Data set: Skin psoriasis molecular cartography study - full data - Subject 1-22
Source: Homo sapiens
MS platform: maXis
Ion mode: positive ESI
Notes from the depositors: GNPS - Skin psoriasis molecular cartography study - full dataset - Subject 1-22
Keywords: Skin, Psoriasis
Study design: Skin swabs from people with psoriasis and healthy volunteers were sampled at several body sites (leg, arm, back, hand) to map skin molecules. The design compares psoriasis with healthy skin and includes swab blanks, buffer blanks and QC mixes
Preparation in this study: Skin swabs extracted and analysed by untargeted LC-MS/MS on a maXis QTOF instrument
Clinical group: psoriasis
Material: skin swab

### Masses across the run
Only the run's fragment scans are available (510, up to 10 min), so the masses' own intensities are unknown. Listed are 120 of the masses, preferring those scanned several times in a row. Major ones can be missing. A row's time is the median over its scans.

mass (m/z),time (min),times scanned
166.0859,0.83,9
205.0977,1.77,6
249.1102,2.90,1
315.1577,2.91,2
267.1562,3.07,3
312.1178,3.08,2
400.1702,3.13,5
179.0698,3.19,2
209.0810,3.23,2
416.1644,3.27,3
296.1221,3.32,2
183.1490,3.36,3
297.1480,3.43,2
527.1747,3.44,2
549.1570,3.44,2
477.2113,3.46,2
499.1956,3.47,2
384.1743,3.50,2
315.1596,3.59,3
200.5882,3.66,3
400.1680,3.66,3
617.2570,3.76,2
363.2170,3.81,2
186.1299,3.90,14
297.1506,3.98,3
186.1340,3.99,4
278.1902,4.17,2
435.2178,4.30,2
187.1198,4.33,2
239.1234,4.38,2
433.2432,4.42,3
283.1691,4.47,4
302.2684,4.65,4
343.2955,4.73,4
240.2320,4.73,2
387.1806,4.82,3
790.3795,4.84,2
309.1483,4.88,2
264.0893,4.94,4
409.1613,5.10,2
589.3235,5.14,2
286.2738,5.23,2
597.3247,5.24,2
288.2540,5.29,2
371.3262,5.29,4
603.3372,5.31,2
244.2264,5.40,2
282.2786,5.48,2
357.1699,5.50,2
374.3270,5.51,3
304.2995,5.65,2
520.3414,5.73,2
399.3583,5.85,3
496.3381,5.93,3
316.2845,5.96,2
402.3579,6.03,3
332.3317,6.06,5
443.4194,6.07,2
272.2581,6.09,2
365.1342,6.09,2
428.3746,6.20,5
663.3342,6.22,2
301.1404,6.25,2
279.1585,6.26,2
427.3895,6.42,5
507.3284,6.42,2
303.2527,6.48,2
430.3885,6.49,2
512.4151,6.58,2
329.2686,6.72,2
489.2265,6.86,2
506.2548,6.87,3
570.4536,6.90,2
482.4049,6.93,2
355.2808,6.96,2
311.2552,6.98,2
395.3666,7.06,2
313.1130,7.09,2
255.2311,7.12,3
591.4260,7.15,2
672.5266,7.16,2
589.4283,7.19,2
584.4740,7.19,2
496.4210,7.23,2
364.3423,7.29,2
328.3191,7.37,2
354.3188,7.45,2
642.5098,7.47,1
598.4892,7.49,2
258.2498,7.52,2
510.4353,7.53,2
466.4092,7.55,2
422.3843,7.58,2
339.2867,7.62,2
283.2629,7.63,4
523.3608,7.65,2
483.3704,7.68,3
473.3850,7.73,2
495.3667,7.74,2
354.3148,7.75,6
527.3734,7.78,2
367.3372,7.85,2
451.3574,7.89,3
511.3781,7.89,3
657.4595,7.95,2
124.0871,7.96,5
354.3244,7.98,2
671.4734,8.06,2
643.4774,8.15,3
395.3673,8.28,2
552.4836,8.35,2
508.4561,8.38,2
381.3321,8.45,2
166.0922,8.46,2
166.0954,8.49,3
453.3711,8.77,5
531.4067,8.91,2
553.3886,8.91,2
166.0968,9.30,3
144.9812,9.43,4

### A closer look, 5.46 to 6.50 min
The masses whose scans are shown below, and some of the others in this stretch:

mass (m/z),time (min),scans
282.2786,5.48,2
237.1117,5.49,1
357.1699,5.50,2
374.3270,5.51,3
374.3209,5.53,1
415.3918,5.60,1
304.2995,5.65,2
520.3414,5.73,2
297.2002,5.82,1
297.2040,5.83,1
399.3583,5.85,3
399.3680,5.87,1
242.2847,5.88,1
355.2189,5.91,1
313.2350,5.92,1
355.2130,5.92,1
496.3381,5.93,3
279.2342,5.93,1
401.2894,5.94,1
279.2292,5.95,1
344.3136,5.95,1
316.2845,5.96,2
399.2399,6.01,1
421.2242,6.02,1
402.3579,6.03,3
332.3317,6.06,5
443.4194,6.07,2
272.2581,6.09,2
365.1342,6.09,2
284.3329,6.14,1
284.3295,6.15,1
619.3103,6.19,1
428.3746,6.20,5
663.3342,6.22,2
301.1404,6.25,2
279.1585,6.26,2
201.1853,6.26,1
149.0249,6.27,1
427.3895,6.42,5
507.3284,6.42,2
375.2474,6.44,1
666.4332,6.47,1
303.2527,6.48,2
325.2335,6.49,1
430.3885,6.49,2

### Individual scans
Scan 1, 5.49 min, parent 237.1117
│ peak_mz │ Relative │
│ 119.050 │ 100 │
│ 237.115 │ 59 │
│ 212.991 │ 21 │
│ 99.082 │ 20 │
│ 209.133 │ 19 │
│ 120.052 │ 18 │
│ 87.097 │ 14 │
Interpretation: Formula candidates: C13H17O4+, score 0.26. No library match.

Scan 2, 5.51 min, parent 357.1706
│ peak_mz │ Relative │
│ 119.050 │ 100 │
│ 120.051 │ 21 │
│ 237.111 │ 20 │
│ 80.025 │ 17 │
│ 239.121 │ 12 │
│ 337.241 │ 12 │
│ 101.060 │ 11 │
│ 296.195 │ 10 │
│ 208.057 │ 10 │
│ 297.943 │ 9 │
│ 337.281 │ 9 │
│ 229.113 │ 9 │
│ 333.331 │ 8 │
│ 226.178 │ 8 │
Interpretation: Tentative composition C21H25O5+. A better scan would help confirm this.
Peak assignments:
  237.111 C13H17O4+ (C8H8O lost)
  119.050 C8H7O+
  101.060 C5H9O2+
  80.025 C5H4O+•

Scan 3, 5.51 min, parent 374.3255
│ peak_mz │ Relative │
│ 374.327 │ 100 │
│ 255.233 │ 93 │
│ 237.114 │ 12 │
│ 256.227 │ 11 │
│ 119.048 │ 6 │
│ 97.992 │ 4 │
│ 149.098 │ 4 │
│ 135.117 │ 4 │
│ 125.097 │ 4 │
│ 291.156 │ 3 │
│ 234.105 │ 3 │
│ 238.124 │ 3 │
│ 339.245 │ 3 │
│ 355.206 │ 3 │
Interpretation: Tentative composition C21H44NO4+. A better scan would help confirm this.
Peak assignments:
  374.327 C21H44NO4+ precursor
  256.227 C15H30NO2+ (C6H14O2 lost)
  255.233 C16H31O2+ (C5H13NO2 lost)
  119.048 C8H7O+

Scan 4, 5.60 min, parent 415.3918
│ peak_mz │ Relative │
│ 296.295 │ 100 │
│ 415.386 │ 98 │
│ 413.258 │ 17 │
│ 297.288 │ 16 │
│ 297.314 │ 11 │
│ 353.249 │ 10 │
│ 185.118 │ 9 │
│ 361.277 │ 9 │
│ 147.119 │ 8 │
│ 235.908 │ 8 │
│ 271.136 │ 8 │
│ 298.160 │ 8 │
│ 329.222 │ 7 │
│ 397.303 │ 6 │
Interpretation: Tentatively CCCCCCCCCCCCCCCC(=O)NCCC[N+](C)(C)CC(O)CO or a related isomer (C24H51N2O3, [M]+). A better scan would help confirm this.
Peak assignments:
  415.386 C24H51N2O3+ precursor
  297.314 C20H41O+ (C4H10N2O2 lost)
  297.288 C18H37N2O+ (C6H14O2 lost)
  296.295 C19H38NO+ (C5H13NO2 lost)
  185.118 C10H17O3+

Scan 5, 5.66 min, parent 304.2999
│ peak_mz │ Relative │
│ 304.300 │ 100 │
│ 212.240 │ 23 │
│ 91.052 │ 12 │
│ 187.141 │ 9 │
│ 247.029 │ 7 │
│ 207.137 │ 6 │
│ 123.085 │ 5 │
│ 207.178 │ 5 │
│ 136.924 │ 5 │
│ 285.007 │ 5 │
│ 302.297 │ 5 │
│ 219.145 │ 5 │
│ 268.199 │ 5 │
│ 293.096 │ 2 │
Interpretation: Tentative composition C21H38N+.

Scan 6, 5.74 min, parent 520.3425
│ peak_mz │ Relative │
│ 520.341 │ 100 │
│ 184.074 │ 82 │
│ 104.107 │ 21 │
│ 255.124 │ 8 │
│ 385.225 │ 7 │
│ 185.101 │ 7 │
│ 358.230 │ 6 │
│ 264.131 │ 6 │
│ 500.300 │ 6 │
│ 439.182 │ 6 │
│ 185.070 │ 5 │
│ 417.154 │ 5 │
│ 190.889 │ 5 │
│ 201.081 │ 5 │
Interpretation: Tentative composition C26H51NO7P+. Likely class: Glycerophospholipids.
Peak assignments:
  520.341 C26H51NO7P+ precursor
  184.074 C5H15NO4P+
  104.107 C5H14NO+

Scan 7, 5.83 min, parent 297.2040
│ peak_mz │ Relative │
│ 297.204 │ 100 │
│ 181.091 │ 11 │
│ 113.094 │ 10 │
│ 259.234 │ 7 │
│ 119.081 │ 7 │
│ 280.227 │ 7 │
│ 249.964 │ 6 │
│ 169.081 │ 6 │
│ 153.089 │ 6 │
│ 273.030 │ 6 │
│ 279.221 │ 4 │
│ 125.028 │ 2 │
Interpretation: Composition C15H30NaO4+; not identified further. This ion alone may not settle the call.

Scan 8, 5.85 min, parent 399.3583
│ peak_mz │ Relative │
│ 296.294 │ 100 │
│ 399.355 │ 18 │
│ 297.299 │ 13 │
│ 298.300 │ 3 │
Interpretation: Likely pendecamaine, CCCCCCCCCCCCCCCC(=O)NCCC[N+](C)(C)CC(=O)[O-] or a close isomer (C23H46N2O3, [M+H]+). Likely class: Carboxylic acids and derivatives.
Peak assignments:
  399.355 C23H47N2O3+ precursor
  296.294 C19H38NO+ (C4H9NO2 lost)

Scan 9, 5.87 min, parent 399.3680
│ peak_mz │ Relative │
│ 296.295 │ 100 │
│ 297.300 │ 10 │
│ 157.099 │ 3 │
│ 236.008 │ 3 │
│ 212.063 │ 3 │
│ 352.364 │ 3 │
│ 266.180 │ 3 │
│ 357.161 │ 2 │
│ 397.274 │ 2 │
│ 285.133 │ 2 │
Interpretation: Formula candidates: C22H47N4O2+, score 0.10. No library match.

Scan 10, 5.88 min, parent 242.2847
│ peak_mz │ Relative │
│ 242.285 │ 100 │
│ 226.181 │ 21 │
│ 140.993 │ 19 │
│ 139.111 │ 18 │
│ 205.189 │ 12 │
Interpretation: Tentative composition C16H36N+.

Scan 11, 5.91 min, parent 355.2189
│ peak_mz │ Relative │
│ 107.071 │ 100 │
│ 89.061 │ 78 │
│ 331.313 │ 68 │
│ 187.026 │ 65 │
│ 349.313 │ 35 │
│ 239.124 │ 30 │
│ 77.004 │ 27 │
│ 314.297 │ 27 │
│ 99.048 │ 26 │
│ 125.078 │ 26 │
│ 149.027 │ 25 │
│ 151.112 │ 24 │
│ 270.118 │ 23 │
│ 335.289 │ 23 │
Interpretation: By mass alone: 107.071 C4H11O3+, 89.061 C4H9O2+. Formula: undetermined. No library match.

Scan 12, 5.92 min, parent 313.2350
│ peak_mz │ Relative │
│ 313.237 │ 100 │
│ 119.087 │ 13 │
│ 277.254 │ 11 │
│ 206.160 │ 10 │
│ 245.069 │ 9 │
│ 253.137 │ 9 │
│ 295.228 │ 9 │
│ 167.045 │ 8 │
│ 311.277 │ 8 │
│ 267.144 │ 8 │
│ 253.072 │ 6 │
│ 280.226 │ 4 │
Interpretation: Tentative composition C18H33O4+. A better scan would help confirm this.

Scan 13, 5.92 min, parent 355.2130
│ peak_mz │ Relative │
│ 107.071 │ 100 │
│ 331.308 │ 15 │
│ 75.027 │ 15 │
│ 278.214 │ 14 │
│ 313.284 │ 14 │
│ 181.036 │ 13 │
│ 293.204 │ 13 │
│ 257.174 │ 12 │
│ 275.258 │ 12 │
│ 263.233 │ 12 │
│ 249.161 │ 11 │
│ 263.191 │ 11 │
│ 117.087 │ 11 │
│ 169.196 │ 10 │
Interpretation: Tentatively 2-(2-dodecoxyethoxy)ethyl hydrogen sulfate, CCCCCCCCCCCCOCCOCCOS(=O)(=O)O or a related isomer (C16H34O6S, [M+H]+). Likely class: Organic sulfuric acids and derivatives. A better scan would help confirm this.
Peak assignments:
  275.258 C16H35O3+ (SO3 lost)
  257.174 C14H25O4+
  107.071 C4H11O3+
  75.027 C3H7S+

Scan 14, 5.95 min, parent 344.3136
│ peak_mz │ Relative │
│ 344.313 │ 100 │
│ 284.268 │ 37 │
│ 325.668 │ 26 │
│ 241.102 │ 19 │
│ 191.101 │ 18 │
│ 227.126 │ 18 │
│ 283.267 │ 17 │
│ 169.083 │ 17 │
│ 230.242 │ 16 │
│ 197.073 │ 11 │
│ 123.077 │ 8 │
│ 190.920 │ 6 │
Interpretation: Tentative composition C20H42NO3+. A better scan would help confirm this. Much of the strong signal is not assigned to this ion.

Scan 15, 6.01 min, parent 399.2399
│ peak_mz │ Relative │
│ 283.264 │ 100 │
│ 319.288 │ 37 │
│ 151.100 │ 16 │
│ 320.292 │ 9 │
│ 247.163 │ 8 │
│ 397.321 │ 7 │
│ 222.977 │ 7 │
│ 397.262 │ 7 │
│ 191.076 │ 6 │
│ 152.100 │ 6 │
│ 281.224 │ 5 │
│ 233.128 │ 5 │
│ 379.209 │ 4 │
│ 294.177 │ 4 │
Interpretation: Composition C18H39O7S+; not identified further. A better scan would help confirm this. Much of the strong signal is not assigned to this ion.

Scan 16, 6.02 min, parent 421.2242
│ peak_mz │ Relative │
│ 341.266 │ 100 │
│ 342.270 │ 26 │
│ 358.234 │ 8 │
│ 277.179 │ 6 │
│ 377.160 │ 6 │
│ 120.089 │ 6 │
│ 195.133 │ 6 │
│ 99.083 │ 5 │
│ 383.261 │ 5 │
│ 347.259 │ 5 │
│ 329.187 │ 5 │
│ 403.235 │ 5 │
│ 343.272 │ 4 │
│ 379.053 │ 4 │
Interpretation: Likely formula C18H38O7S ([M+Na]+, ion C18H38NaO7S+). A better scan would help confirm this.
Possible structures for C18H38O7S [M+Na]+ (probability):
  2-[2-(2-dodecoxyethoxy)ethoxy]ethyl hydrogen sulfate, CCCCCCCCCCCCOCCOCCOCCOS(=O)(=O)O 0.41
  other 0.59
Peak assignments:
  377.160 C15H30NaO7S+ (C3H8 lost)
  341.266 C18H38NaO4+ (SO3 lost)
  277.179 C17H25O3+

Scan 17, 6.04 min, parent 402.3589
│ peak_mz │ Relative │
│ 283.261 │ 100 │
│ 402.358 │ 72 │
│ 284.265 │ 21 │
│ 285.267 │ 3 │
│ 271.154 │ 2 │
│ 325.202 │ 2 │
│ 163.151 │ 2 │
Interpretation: Tentative composition C23H48NO4+. A better scan would help confirm this.
Peak assignments:
  402.358 C23H48NO4+ precursor
  283.261 C18H35O2+ (C5H13NO2 lost)

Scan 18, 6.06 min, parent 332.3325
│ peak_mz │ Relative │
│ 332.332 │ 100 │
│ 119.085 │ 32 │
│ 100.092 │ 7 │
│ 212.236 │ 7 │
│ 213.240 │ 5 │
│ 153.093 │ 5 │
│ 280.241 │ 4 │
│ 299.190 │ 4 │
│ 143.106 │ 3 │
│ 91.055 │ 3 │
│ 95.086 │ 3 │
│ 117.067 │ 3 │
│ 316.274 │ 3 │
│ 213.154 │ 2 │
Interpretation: Tentatively dodecyl-[(4-ethylphenyl)methyl]-dimethylazanium, CCCCCCCCCCCC[N+](C)(C)Cc1ccc(CC)cc1 or a related isomer (C23H42N, [M]+). Likely class: Benzene and substituted derivatives. A better scan would help confirm this.
Peak assignments:
  332.332 C23H42N+ precursor
  212.236 C14H30N+ (C9H12 lost)
  119.085 C9H11+
  95.086 C7H11+
  91.055 C7H7+

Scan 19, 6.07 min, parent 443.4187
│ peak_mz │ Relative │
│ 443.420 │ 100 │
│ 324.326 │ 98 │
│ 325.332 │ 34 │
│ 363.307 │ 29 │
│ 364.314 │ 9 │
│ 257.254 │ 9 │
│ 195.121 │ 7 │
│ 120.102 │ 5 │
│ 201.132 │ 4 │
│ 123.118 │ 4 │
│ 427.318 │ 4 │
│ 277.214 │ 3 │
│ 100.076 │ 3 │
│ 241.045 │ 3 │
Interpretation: Tentative composition C26H55N2O3+. Likely class: Fatty Acyls.
Possible structures for C26H55N2O3 [M]+ (probability):
  CCCCCCCCCCCCCCCCCC(=O)NCCC[N+](C)(C)CC(O)CO 0.49
  other 0.51
Peak assignments:
  443.420 C26H55N2O3+ precursor
  324.326 C21H42NO+ (C5H13NO2 lost)
  120.102 C5H14NO2+

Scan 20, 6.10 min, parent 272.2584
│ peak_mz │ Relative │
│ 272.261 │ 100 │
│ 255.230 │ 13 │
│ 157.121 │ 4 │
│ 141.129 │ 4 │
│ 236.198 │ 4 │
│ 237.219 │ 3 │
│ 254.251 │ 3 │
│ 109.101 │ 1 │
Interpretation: Losses from the precursor: NH3 to 255.230. Formula: undetermined. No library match.

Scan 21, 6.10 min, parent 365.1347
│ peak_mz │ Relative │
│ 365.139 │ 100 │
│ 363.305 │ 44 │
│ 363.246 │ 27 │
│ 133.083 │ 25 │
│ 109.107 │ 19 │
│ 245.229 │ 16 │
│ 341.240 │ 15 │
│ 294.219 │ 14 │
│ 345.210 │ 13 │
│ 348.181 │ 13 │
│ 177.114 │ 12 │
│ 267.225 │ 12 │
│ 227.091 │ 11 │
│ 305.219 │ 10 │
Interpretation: Tentative composition C20H22NaO5+. A better scan would help confirm this.

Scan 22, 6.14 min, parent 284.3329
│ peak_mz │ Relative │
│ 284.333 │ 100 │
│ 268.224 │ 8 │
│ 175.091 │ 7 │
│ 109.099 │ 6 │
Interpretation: Tentative composition C19H42N+. A better scan would help confirm this.

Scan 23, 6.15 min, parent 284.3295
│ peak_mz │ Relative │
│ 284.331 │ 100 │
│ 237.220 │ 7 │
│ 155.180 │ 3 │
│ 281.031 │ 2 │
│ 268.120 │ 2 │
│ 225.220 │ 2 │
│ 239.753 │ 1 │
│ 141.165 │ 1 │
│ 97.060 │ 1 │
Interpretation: Tentative composition C19H42N+. A better scan would help confirm this.

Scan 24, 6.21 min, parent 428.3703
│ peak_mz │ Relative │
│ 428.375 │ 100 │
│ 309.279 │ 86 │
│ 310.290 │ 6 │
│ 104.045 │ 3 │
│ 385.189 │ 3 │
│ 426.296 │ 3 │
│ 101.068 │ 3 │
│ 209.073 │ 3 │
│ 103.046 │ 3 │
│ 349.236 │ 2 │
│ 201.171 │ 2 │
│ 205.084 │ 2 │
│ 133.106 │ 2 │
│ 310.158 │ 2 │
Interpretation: Composition C25H50NO4+; not identified further. A better scan would help confirm this.
Peak assignments:
  428.375 C25H50NO4+ precursor
  309.279 C20H37O2+ (C5H13NO2 lost)

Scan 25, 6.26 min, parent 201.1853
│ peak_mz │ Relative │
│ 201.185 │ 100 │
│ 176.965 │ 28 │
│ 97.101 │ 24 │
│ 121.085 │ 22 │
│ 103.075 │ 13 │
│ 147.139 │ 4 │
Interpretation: Likely formula C12H24O2 ([M+H]+, ion C12H25O2+).

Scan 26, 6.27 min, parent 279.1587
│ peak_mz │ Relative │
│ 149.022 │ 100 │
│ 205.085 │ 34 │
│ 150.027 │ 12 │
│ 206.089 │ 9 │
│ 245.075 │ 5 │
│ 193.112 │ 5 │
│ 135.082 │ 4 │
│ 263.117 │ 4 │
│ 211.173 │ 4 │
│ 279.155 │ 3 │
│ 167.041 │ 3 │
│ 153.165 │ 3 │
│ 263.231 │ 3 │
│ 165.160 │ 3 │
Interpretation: Tentatively Dibutyl phthalate, CCCCOC(=O)c1ccccc1C(=O)OCCCC or a related isomer (C16H22O4, [M+H]+). Likely class: Benzene and substituted derivatives. A better scan would help confirm this.
Possible structures for C16H22O4 [M+H]+ (probability):
  Dibutyl phthalate, CCCCOC(=O)c1ccccc1C(=O)OCCCC 0.42
  Butyl isobutyl phthalate, CCCCOC(=O)c1ccccc1C(=O)OCC(C)C 0.15
  Octyl hydrogen phthalate, CCCCCCCCOC(=O)c1ccccc1C(=O)O 0.03
  other 0.40
Peak assignments:
  205.085 C12H13O3+ (C4H10O lost)
  149.022 C8H5O3+ (C8H18O lost)

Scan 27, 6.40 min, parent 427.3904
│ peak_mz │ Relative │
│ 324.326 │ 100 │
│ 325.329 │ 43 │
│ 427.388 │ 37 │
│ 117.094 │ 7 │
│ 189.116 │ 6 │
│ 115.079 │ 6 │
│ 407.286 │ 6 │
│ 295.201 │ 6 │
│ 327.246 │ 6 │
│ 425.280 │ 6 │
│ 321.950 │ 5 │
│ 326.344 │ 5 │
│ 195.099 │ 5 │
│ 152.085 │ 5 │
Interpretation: Tentative composition C25H51N2O3+. A better scan would help confirm this.
Possible structures for C25H50N2O3 [M+H]+ (probability):
  carboxymethyl-dimethyl-[3-(octadecanoylamino)propyl]azanium, CCCCCCCCCCCCCCCCCC(=O)NCCC[N+](C)(C)CC(=O)[O-] 0.35
  CC(C)CCCCCCCCCCCCCCC(=O)NCCC[N+](C)(C)CC(=O)[O-] 0.06
  other 0.59
Peak assignments:
  427.388 C25H51N2O3+ precursor
  324.326 C21H42NO+ (C4H9NO2 lost)

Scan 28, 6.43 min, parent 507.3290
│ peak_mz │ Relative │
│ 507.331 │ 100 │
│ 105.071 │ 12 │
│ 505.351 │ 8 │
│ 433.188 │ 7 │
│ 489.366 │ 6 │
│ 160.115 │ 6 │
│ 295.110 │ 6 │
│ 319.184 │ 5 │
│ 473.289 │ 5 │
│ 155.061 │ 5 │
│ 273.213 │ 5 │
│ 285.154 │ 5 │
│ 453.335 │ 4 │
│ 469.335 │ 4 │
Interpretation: Tentative composition C27H48NaO7+. This ion alone may not settle the call.

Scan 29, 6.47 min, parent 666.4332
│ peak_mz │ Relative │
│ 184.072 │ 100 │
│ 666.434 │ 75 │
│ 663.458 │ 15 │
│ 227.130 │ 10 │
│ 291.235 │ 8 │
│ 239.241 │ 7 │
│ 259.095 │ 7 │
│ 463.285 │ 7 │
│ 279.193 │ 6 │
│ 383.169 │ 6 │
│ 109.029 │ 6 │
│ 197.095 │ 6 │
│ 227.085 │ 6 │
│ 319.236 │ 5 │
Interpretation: Tentative composition C33H65NO10P+. Likely class: Glycerophospholipids.
Peak assignments:
  666.434 C33H65NO10P+ precursor
  463.285 C23H44O7P+
  279.193 C17H27O3+
  184.072 C5H15NO4P+
  109.029 C6H5O2+

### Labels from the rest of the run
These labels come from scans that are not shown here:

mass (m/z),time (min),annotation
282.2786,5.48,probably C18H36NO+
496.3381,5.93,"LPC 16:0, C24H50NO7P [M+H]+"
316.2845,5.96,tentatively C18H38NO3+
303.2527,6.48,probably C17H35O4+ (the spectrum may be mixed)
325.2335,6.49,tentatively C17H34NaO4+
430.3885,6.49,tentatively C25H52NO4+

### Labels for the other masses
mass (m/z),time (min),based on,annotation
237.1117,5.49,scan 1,unknown
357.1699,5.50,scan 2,tentatively C21H25O5+
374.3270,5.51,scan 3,tentatively C21H44NO4+
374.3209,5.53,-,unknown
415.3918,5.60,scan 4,"tentatively CCCCCCCCCCCCCCCC(=O)NCCC[N+](C)(C)CC(O)CO or an isomer, C24H51N2O3 [M]+, usually a lab contaminant"
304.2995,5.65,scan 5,tentatively C21H38N+
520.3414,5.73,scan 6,tentatively C26H51NO7P+
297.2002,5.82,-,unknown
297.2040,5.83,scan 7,probably C15H30NaO4+
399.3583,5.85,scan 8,"likely pendecamaine or an isomer, C23H46N2O3 [M+H]+, usually a lab contaminant"
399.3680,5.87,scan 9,unknown
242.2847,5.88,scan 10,tentatively C16H36N+
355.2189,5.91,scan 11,unknown
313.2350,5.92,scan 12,tentatively C18H33O4+
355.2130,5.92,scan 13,"tentatively 2-(2-dodecoxyethoxy)ethyl hydrogen sulfate or an isomer, C16H34O6S [M+H]+, usually a lab contaminant"
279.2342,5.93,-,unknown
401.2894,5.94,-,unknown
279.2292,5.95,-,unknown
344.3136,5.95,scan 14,tentatively C20H42NO3+ (the spectrum may be mixed)
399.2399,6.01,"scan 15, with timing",probably [M+H]+ of the molecule that gives 421.2242 (C18H38O7S)
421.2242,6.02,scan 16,probably C18H38O7S [M+Na]+
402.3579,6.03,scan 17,tentatively C23H48NO4+
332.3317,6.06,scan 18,"tentatively dodecyl-[(4-ethylphenyl)methyl]-dimethylazanium or an isomer, C23H42N [M]+, usually a lab contaminant"
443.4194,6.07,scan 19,tentatively C26H55N2O3+
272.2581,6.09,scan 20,unknown
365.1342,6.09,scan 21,tentatively C20H22NaO5+
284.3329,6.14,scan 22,tentatively C19H42N+
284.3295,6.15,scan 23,tentatively C19H42N+
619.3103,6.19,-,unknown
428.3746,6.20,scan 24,probably C25H50NO4+
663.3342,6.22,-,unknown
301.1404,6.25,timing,"probably [M+Na]+ of the molecule that gives 279.1585 (tentatively Dibutyl phthalate or an isomer), usually a lab contaminant"
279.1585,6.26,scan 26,"tentatively Dibutyl phthalate or an isomer, C16H22O4 [M+H]+, usually a lab contaminant"
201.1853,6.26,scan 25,probably C12H24O2 [M+H]+
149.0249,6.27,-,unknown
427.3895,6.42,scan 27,tentatively C25H51N2O3+
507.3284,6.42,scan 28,tentatively C27H48NaO7+
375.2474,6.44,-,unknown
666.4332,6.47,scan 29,tentatively C33H65NO10P+

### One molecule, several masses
- At 6.02 min, 2 masses probably come from one molecule, C18H38O7S: 421.2242 [M+Na]+ and 399.2399 [M+H]+.
- At 6.26 min, 2 masses probably come from one molecule, tentatively Dibutyl phthalate or an isomer (C16H22O4), usually a lab contaminant: 279.1585 [M+H]+ and 301.1404 [M+Na]+.